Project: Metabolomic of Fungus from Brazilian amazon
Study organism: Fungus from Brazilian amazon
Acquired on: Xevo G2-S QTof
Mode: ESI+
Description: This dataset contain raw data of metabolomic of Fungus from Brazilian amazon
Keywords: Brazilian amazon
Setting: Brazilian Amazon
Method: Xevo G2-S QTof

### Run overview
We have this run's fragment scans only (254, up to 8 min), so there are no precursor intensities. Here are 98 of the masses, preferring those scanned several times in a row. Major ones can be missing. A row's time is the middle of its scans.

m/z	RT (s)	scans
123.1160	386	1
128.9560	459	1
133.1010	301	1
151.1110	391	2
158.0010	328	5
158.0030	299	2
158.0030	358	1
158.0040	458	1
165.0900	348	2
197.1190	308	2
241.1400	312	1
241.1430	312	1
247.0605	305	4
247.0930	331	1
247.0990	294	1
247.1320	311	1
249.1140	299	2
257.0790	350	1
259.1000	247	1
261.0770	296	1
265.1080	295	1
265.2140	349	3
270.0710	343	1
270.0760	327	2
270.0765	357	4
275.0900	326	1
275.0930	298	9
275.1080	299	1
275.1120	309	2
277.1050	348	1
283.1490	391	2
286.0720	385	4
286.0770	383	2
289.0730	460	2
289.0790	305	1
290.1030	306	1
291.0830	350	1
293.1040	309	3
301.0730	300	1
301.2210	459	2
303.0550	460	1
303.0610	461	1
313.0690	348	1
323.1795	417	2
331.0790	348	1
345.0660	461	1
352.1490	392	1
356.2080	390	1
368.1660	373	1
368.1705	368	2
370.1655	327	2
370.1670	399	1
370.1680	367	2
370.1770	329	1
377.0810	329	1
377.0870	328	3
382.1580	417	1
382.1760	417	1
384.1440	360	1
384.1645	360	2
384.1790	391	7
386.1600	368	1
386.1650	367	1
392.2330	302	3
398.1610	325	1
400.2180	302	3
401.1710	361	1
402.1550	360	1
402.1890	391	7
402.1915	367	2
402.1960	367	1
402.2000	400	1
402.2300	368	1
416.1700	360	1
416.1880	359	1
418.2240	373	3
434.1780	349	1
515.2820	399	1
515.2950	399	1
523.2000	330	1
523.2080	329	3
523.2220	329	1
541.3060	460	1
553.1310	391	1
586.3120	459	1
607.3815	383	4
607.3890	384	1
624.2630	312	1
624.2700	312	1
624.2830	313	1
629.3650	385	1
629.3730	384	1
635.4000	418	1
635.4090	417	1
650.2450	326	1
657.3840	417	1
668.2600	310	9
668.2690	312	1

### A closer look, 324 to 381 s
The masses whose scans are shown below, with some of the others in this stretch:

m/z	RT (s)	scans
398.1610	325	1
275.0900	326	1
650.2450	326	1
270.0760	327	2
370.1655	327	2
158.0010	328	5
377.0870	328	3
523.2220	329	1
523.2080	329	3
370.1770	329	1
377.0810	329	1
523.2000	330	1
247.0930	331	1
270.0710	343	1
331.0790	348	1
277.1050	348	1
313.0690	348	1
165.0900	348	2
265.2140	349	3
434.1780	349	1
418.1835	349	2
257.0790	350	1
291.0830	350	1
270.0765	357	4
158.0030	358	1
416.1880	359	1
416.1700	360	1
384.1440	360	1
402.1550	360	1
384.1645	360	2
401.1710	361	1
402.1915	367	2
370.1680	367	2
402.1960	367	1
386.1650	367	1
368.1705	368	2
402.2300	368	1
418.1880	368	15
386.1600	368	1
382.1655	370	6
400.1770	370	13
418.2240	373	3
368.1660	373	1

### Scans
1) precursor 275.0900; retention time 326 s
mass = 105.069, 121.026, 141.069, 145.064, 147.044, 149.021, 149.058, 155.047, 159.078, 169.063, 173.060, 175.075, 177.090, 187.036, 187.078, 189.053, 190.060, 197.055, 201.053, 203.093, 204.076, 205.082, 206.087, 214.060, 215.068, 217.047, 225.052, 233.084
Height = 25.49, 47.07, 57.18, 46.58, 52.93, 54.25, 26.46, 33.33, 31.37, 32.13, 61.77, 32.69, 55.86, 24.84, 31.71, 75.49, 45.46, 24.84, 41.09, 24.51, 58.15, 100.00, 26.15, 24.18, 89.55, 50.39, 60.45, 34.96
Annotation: Tentative composition C15H15O5+.

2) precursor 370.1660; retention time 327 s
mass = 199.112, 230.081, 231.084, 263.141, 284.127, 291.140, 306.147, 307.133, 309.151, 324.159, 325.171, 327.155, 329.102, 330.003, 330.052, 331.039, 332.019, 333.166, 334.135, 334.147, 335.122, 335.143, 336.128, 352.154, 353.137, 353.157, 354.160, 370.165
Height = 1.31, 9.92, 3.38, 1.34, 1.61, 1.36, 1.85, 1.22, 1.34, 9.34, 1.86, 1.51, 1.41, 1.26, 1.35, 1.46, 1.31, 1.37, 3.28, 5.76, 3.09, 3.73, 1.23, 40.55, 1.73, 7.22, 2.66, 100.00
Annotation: Tentative composition C21H24NO5+. Confidence 0.88.
Fragment ions: m/z 230.081 C13H12NO3+; m/z 324.159 C20H22NO3+ loss of CH2O2; m/z 352.154 C21H22NO4+ loss of H2O; m/z 370.165 C21H24NO5+ precursor

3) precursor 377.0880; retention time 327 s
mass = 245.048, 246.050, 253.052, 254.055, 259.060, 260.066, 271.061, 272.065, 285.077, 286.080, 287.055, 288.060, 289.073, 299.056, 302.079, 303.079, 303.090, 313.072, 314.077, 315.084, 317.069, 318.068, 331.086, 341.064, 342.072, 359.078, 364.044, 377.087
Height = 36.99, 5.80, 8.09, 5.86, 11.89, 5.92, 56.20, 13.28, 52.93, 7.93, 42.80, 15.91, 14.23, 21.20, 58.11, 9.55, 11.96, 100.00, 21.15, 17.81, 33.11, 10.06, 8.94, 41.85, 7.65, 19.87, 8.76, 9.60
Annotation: [M+H]+ of C18H16O9: Marticin, COC1=CC(=O)c2c(O)c3c(c(O)c2C1=O)CC1(C)OC(C(=O)O)CC3O1. Confidence 1.00.
Fragment ions: m/z 259.060 C14H11O5+; m/z 271.061 C15H11O5+; m/z 287.055 C15H11O6+ loss of C3H6O3; m/z 299.056 C16H11O6+ loss of C2H6O3; m/z 302.079 C16H14O6+•; m/z 313.072 C17H13O6+ loss of CH2O2 + H2O; m/z 377.087 C18H17O9+ precursor
Structure candidates for C18H16O9 [M+H]+, most likely first: Marticin, COC1=CC(=O)c2c(O)c3c(c(O)c2C1=O)CC1(C)OC(C(=O)O)CC3O1, p=100%; not listed, p=0%

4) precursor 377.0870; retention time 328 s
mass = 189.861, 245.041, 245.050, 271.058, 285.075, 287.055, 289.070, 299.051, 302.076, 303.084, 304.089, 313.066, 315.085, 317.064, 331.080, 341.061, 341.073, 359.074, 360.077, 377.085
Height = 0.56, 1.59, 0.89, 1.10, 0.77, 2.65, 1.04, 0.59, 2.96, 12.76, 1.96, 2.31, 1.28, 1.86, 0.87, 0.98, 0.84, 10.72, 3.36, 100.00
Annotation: The ion is C18H17O9+. A better scan would help confirm this.

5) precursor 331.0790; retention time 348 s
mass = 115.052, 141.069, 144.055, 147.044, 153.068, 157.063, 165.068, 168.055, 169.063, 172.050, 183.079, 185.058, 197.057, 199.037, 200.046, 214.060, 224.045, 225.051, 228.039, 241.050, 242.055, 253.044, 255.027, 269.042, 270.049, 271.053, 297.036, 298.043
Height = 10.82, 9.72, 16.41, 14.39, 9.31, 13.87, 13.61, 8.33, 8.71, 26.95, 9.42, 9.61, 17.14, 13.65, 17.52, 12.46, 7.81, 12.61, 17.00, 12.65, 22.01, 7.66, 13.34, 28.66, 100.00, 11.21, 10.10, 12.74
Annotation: Tentative composition C17H15O7+. Some main peaks are unassigned, so the spectrum may be mixed.

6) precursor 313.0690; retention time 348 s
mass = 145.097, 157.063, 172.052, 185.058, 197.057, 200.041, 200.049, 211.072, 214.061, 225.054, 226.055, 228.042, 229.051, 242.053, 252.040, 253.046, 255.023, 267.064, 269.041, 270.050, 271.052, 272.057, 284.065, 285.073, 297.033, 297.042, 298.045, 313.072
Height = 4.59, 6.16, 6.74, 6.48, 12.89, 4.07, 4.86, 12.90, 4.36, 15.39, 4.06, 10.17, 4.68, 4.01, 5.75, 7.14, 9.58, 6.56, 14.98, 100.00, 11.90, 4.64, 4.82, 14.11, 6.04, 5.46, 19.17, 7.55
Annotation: Tentative composition C17H13O6+.

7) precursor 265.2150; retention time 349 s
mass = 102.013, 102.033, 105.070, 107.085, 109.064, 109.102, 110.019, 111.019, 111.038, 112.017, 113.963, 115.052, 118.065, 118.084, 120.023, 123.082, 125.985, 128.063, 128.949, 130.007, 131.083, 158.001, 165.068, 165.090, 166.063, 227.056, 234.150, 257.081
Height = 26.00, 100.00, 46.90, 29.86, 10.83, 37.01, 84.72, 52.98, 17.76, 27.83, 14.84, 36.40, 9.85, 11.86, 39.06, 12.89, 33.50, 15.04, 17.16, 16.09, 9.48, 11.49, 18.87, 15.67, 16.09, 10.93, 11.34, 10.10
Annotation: The ion is C17H29O2+. A better scan would help confirm this. Some main peaks are unassigned, so the spectrum may be mixed.

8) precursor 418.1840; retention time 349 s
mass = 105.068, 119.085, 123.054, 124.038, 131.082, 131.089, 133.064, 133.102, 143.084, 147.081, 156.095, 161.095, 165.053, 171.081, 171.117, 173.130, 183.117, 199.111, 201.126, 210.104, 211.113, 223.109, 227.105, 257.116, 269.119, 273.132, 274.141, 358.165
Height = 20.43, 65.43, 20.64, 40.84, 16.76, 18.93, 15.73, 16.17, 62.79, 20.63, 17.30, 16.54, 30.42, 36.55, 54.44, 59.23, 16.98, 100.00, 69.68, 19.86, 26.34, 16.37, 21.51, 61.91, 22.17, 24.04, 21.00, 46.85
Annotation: Tentative composition C22H28NO7+. Confidence 0.58.
Fragment ions: m/z 119.085 C9H11+; m/z 133.064 C9H9O+; m/z 133.102 C10H13+; m/z 147.081 C10H11O+; m/z 171.081 C12H11O+; m/z 171.117 C13H15+; m/z 183.117 C14H15+; m/z 199.111 C14H15O+; m/z 210.104 C15H14O+•; m/z 211.113 C15H15O+; m/z 257.116 C16H17O3+; m/z 269.119 C20H15N+•; m/z 358.165 C20H24NO5+ loss of C2H4O2

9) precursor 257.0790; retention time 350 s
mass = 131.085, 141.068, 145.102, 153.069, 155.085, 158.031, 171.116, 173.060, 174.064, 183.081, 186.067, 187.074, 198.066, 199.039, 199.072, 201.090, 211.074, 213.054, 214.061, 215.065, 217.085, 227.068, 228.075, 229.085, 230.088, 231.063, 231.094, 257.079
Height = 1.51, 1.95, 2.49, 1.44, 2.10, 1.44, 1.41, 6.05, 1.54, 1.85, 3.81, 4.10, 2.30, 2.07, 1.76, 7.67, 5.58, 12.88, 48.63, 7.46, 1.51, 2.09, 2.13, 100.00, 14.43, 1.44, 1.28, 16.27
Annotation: Likely formula C15H12O4 ([M+H]+, ion C15H13O4+).

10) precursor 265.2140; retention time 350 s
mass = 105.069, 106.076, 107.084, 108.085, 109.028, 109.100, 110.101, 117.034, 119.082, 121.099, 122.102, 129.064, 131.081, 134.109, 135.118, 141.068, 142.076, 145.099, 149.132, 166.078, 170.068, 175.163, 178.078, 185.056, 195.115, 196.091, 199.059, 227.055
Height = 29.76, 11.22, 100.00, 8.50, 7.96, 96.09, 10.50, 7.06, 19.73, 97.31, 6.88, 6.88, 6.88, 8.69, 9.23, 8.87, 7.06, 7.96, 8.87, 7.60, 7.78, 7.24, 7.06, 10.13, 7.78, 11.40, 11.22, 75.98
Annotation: The ion is C17H29O2+. A better scan would help confirm this. Some main peaks are unassigned, so the spectrum may be mixed.

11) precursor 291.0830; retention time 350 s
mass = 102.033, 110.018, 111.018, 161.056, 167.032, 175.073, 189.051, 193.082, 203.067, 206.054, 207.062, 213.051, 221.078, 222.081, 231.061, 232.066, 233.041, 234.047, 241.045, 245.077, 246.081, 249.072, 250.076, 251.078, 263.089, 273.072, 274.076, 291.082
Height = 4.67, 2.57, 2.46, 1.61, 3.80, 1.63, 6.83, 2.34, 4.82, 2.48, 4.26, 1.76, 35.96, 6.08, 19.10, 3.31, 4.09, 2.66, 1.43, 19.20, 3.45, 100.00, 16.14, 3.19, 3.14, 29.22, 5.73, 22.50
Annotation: Tentative composition C16H13F2O3+. Confidence 0.60.
Fragment ions: m/z 189.051 C12H7F2+; m/z 203.067 C13H9F2+ loss of C3H4O3; m/z 207.062 C12H9F2O+ loss of C4H4O2; m/z 221.078 C13H11F2O+ loss of C3H2O2; m/z 231.061 C14H9F2O+ loss of C2H4O2; m/z 233.041 C13H7F2O2+ loss of C3H6O; m/z 245.077 C15H11F2O+ loss of CH2O2; m/z 249.072 C14H11F2O2+ loss of C2H2O; m/z 273.072 C16H11F2O2+ loss of H2O; m/z 291.082 C16H13F2O3+ precursor

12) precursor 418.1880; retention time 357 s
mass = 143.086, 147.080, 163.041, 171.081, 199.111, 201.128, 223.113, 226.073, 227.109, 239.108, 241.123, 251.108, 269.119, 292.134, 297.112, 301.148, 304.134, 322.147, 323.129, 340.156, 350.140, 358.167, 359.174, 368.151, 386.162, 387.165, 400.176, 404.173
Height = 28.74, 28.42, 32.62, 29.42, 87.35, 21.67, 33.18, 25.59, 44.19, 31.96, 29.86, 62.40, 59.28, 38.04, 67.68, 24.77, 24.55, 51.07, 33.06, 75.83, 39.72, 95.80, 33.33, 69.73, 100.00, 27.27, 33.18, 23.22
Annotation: Tentative composition C22H28NO7+.

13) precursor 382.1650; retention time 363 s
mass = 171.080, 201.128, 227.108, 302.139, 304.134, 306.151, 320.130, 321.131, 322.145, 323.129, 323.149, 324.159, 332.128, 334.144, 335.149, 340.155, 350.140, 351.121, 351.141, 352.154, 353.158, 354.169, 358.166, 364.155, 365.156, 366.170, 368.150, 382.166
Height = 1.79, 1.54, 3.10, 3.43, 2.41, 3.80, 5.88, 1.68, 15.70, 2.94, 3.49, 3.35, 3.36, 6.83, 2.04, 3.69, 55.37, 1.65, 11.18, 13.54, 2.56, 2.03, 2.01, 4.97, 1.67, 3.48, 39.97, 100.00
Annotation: Tentative composition C22H24NO5+. Confidence 0.60.
Fragment ions: m/z 302.139 C17H20NO4+ loss of C5H4O; m/z 304.134 C20H18NO2+ loss of C2H6O3; m/z 324.159 C20H22NO3+ loss of C2H2O2; m/z 332.128 C21H18NO3+; m/z 334.144 C21H20NO3+ loss of CH4O2; m/z 340.155 C20H22NO4+ loss of C2H2O; m/z 350.140 C21H20NO4+ loss of CH4O; m/z 352.154 C21H22NO4+ loss of CH2O; m/z 364.155 C22H22NO4+ loss of H2O; m/z 382.166 C22H24NO5+ precursor

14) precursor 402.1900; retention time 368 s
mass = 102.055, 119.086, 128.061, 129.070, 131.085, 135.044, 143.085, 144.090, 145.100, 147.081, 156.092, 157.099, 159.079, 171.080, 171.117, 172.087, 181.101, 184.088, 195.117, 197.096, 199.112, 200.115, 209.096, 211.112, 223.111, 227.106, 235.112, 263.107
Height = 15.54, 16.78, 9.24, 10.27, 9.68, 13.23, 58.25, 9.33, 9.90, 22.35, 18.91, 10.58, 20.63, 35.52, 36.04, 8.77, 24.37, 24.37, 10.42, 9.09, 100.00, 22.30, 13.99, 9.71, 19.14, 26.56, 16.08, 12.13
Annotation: Tentative composition C22H28NO6+. Confidence 0.65.
Fragment ions: m/z 119.086 C9H11+; m/z 129.070 C10H9+; m/z 131.085 C10H11+; m/z 135.044 C8H7O2+; m/z 143.085 C11H11+; m/z 145.100 C11H13+; m/z 147.081 C10H11O+; m/z 156.092 C12H12+•; m/z 171.080 C12H11O+; m/z 171.117 C13H15+; m/z 181.101 C14H13+; m/z 184.088 C13H12O+•; m/z 195.117 C15H15+; m/z 197.096 C14H13O+; m/z 199.112 C14H15O+; m/z 209.096 C15H13O+; m/z 211.112 C15H15O+; m/z 223.111 C16H15O+; m/z 227.106 C15H15O2+; m/z 235.112 C17H15O+

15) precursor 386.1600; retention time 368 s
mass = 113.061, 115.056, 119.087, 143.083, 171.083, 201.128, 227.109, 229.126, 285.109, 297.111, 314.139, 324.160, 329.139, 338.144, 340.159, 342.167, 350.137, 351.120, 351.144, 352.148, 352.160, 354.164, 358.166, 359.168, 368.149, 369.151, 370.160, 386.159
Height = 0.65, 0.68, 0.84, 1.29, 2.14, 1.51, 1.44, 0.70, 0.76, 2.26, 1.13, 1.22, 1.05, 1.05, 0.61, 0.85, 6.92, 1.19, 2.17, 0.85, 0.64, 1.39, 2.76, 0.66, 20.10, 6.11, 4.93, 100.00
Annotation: Tentative composition C21H24NO6+.

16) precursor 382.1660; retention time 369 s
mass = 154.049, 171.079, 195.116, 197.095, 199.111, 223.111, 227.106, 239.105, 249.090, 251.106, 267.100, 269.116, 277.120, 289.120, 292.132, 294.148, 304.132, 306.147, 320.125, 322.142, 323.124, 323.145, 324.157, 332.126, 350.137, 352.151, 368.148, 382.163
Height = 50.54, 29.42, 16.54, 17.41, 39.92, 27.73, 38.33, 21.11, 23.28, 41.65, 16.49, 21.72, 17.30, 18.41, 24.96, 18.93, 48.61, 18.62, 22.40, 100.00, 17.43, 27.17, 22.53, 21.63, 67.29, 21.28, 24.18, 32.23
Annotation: Tentative composition C22H24NO5+.

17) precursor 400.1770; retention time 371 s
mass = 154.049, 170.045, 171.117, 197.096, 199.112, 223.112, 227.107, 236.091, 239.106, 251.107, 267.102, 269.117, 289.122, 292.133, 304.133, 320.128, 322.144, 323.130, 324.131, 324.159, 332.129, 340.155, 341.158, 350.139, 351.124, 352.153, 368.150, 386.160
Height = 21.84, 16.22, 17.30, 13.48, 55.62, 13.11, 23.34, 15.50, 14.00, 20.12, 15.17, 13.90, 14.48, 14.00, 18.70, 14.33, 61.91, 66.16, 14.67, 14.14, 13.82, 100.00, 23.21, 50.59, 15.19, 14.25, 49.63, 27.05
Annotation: Tentative composition C22H26NO6+. Confidence 0.60.
Fragment ions: m/z 154.049 C7H8NO3+; m/z 170.045 C7H8NO4+; m/z 171.117 C13H15+; m/z 197.096 C14H13O+; m/z 199.112 C14H15O+; m/z 223.112 C16H15O+; m/z 227.107 C15H15O2+; m/z 236.091 C12H14NO4+; m/z 239.106 C16H15O2+; m/z 251.107 C17H15O2+; m/z 267.102 C17H15O3+; m/z 269.117 C17H17O3+; m/z 289.122 C20H17O2+; m/z 292.133 C19H18NO2+; m/z 304.133 C20H18NO2+; m/z 320.128 C20H18NO3+; m/z 322.144 C20H20NO3+ loss of C2H6O3; m/z 324.159 C20H22NO3+ loss of C2H4O3; m/z 332.129 C21H18NO3+; m/z 340.155 C20H22NO4+ loss of C2H4O2; m/z 350.139 C21H20NO4+; m/z 368.150 C21H22NO5+ loss of CH4O; m/z 386.160 C21H24NO6+ loss of CH2

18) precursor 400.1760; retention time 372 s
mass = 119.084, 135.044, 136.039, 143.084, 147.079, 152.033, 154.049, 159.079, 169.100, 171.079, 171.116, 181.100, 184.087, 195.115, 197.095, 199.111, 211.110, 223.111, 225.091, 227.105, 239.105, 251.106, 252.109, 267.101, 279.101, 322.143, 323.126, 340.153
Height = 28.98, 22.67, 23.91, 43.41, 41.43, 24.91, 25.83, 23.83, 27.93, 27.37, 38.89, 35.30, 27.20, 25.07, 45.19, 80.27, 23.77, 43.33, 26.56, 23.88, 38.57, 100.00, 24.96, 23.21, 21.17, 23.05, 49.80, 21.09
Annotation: Tentative composition C22H26NO6+. Confidence 0.77.
Fragment ions: m/z 135.044 C8H7O2+; m/z 136.039 C7H6NO2+; m/z 152.033 C7H6NO3+; m/z 154.049 C7H8NO3+; m/z 169.100 C13H13+; m/z 171.079 C12H11O+; m/z 171.116 C13H15+; m/z 181.100 C14H13+; m/z 199.111 C14H15O+; m/z 223.111 C16H15O+; m/z 225.091 C15H13O2+; m/z 251.106 C17H15O2+; m/z 267.101 C17H15O3+; m/z 279.101 C18H15O3+

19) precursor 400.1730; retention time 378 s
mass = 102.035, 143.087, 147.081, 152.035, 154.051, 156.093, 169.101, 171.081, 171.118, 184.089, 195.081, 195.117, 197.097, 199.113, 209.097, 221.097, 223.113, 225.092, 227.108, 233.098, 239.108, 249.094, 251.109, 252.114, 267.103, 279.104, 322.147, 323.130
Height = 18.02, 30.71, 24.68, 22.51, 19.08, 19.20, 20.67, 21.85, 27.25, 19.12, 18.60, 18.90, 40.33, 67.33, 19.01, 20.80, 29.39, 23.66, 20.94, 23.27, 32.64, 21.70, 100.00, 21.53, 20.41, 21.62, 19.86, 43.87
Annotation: Tentative composition C22H26NO6+.

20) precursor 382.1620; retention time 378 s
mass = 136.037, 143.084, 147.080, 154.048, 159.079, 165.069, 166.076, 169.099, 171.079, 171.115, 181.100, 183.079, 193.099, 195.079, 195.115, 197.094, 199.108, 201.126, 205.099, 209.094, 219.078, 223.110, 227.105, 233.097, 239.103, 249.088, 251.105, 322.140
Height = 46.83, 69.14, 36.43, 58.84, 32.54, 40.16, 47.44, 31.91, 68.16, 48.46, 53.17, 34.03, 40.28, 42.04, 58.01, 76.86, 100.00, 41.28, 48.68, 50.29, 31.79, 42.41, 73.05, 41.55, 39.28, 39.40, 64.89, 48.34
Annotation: Tentative composition C22H24NO5+. Another ion of the same compound would help confirm this.

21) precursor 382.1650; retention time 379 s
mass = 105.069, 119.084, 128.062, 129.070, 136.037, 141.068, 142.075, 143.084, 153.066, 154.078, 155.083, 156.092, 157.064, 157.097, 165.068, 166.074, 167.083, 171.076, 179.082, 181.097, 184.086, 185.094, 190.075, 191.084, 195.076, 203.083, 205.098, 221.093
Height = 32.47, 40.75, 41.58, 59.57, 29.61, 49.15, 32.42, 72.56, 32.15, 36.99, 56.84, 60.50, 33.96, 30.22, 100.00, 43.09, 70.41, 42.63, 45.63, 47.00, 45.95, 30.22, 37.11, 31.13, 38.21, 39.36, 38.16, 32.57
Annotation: Tentative composition C22H24NO5+. Another ion of the same compound would help confirm this. Some main peaks are unassigned, so the spectrum may be mixed.

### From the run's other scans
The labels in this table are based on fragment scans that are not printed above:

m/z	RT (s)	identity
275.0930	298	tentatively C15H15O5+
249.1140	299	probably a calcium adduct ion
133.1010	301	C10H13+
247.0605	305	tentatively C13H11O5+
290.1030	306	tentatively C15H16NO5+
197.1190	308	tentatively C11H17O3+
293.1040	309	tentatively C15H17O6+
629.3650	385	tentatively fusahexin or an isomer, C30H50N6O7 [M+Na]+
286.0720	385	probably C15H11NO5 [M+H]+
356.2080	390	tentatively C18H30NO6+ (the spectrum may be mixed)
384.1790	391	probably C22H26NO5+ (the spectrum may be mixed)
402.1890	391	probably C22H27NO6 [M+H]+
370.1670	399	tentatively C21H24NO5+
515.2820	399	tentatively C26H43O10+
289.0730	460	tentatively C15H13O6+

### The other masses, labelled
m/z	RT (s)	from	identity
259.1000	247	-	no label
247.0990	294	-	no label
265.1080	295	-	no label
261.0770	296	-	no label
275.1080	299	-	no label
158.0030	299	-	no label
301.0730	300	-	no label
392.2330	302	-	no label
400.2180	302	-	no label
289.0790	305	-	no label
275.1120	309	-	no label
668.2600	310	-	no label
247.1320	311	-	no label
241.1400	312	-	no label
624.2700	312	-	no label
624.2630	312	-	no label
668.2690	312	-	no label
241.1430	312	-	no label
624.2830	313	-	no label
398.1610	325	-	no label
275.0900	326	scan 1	tentatively C15H15O5+
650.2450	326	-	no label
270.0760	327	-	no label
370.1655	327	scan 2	tentatively C21H24NO5+
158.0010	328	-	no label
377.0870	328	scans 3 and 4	Marticin, C18H16O9 [M+H]+
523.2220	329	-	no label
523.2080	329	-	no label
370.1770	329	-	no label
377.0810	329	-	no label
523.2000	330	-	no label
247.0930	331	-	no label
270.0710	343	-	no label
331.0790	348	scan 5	tentatively C17H15O7+ (the spectrum may be mixed)
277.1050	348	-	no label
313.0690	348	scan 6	tentatively C17H13O6+
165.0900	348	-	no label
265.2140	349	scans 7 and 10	probably C17H29O2+ (the spectrum may be mixed)
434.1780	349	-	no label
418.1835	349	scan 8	tentatively C22H28NO7+
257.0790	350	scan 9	probably C15H12O4 [M+H]+
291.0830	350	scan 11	tentatively C16H13F2O3+
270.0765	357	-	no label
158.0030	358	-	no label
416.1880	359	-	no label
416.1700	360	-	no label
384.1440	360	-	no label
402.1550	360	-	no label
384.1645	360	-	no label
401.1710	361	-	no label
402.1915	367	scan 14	tentatively C22H28NO6+
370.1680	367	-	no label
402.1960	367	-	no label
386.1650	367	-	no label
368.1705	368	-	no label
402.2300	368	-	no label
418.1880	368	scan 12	tentatively C22H28NO7+
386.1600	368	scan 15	tentatively C21H24NO6+
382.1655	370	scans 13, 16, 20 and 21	tentatively C22H24NO5+
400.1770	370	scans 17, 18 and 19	tentatively C22H26NO6+
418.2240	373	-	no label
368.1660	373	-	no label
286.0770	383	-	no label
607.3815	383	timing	probably [M+H]+ of the molecule that gives 629.3650 (tentatively fusahexin or an isomer)
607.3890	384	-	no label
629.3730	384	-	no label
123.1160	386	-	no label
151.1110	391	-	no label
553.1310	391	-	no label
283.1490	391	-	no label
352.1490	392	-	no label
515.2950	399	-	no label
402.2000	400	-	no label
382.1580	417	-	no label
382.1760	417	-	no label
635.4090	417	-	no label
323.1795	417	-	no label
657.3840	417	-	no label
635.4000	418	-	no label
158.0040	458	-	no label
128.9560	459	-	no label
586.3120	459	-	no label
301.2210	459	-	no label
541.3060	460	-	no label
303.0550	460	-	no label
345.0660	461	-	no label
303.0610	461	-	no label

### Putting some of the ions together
- At 385 s, 2 masses probably come from one molecule, tentatively fusahexin or an isomer (C30H50N6O7): 629.3650 [M+Na]+ and 607.3815 [M+H]+.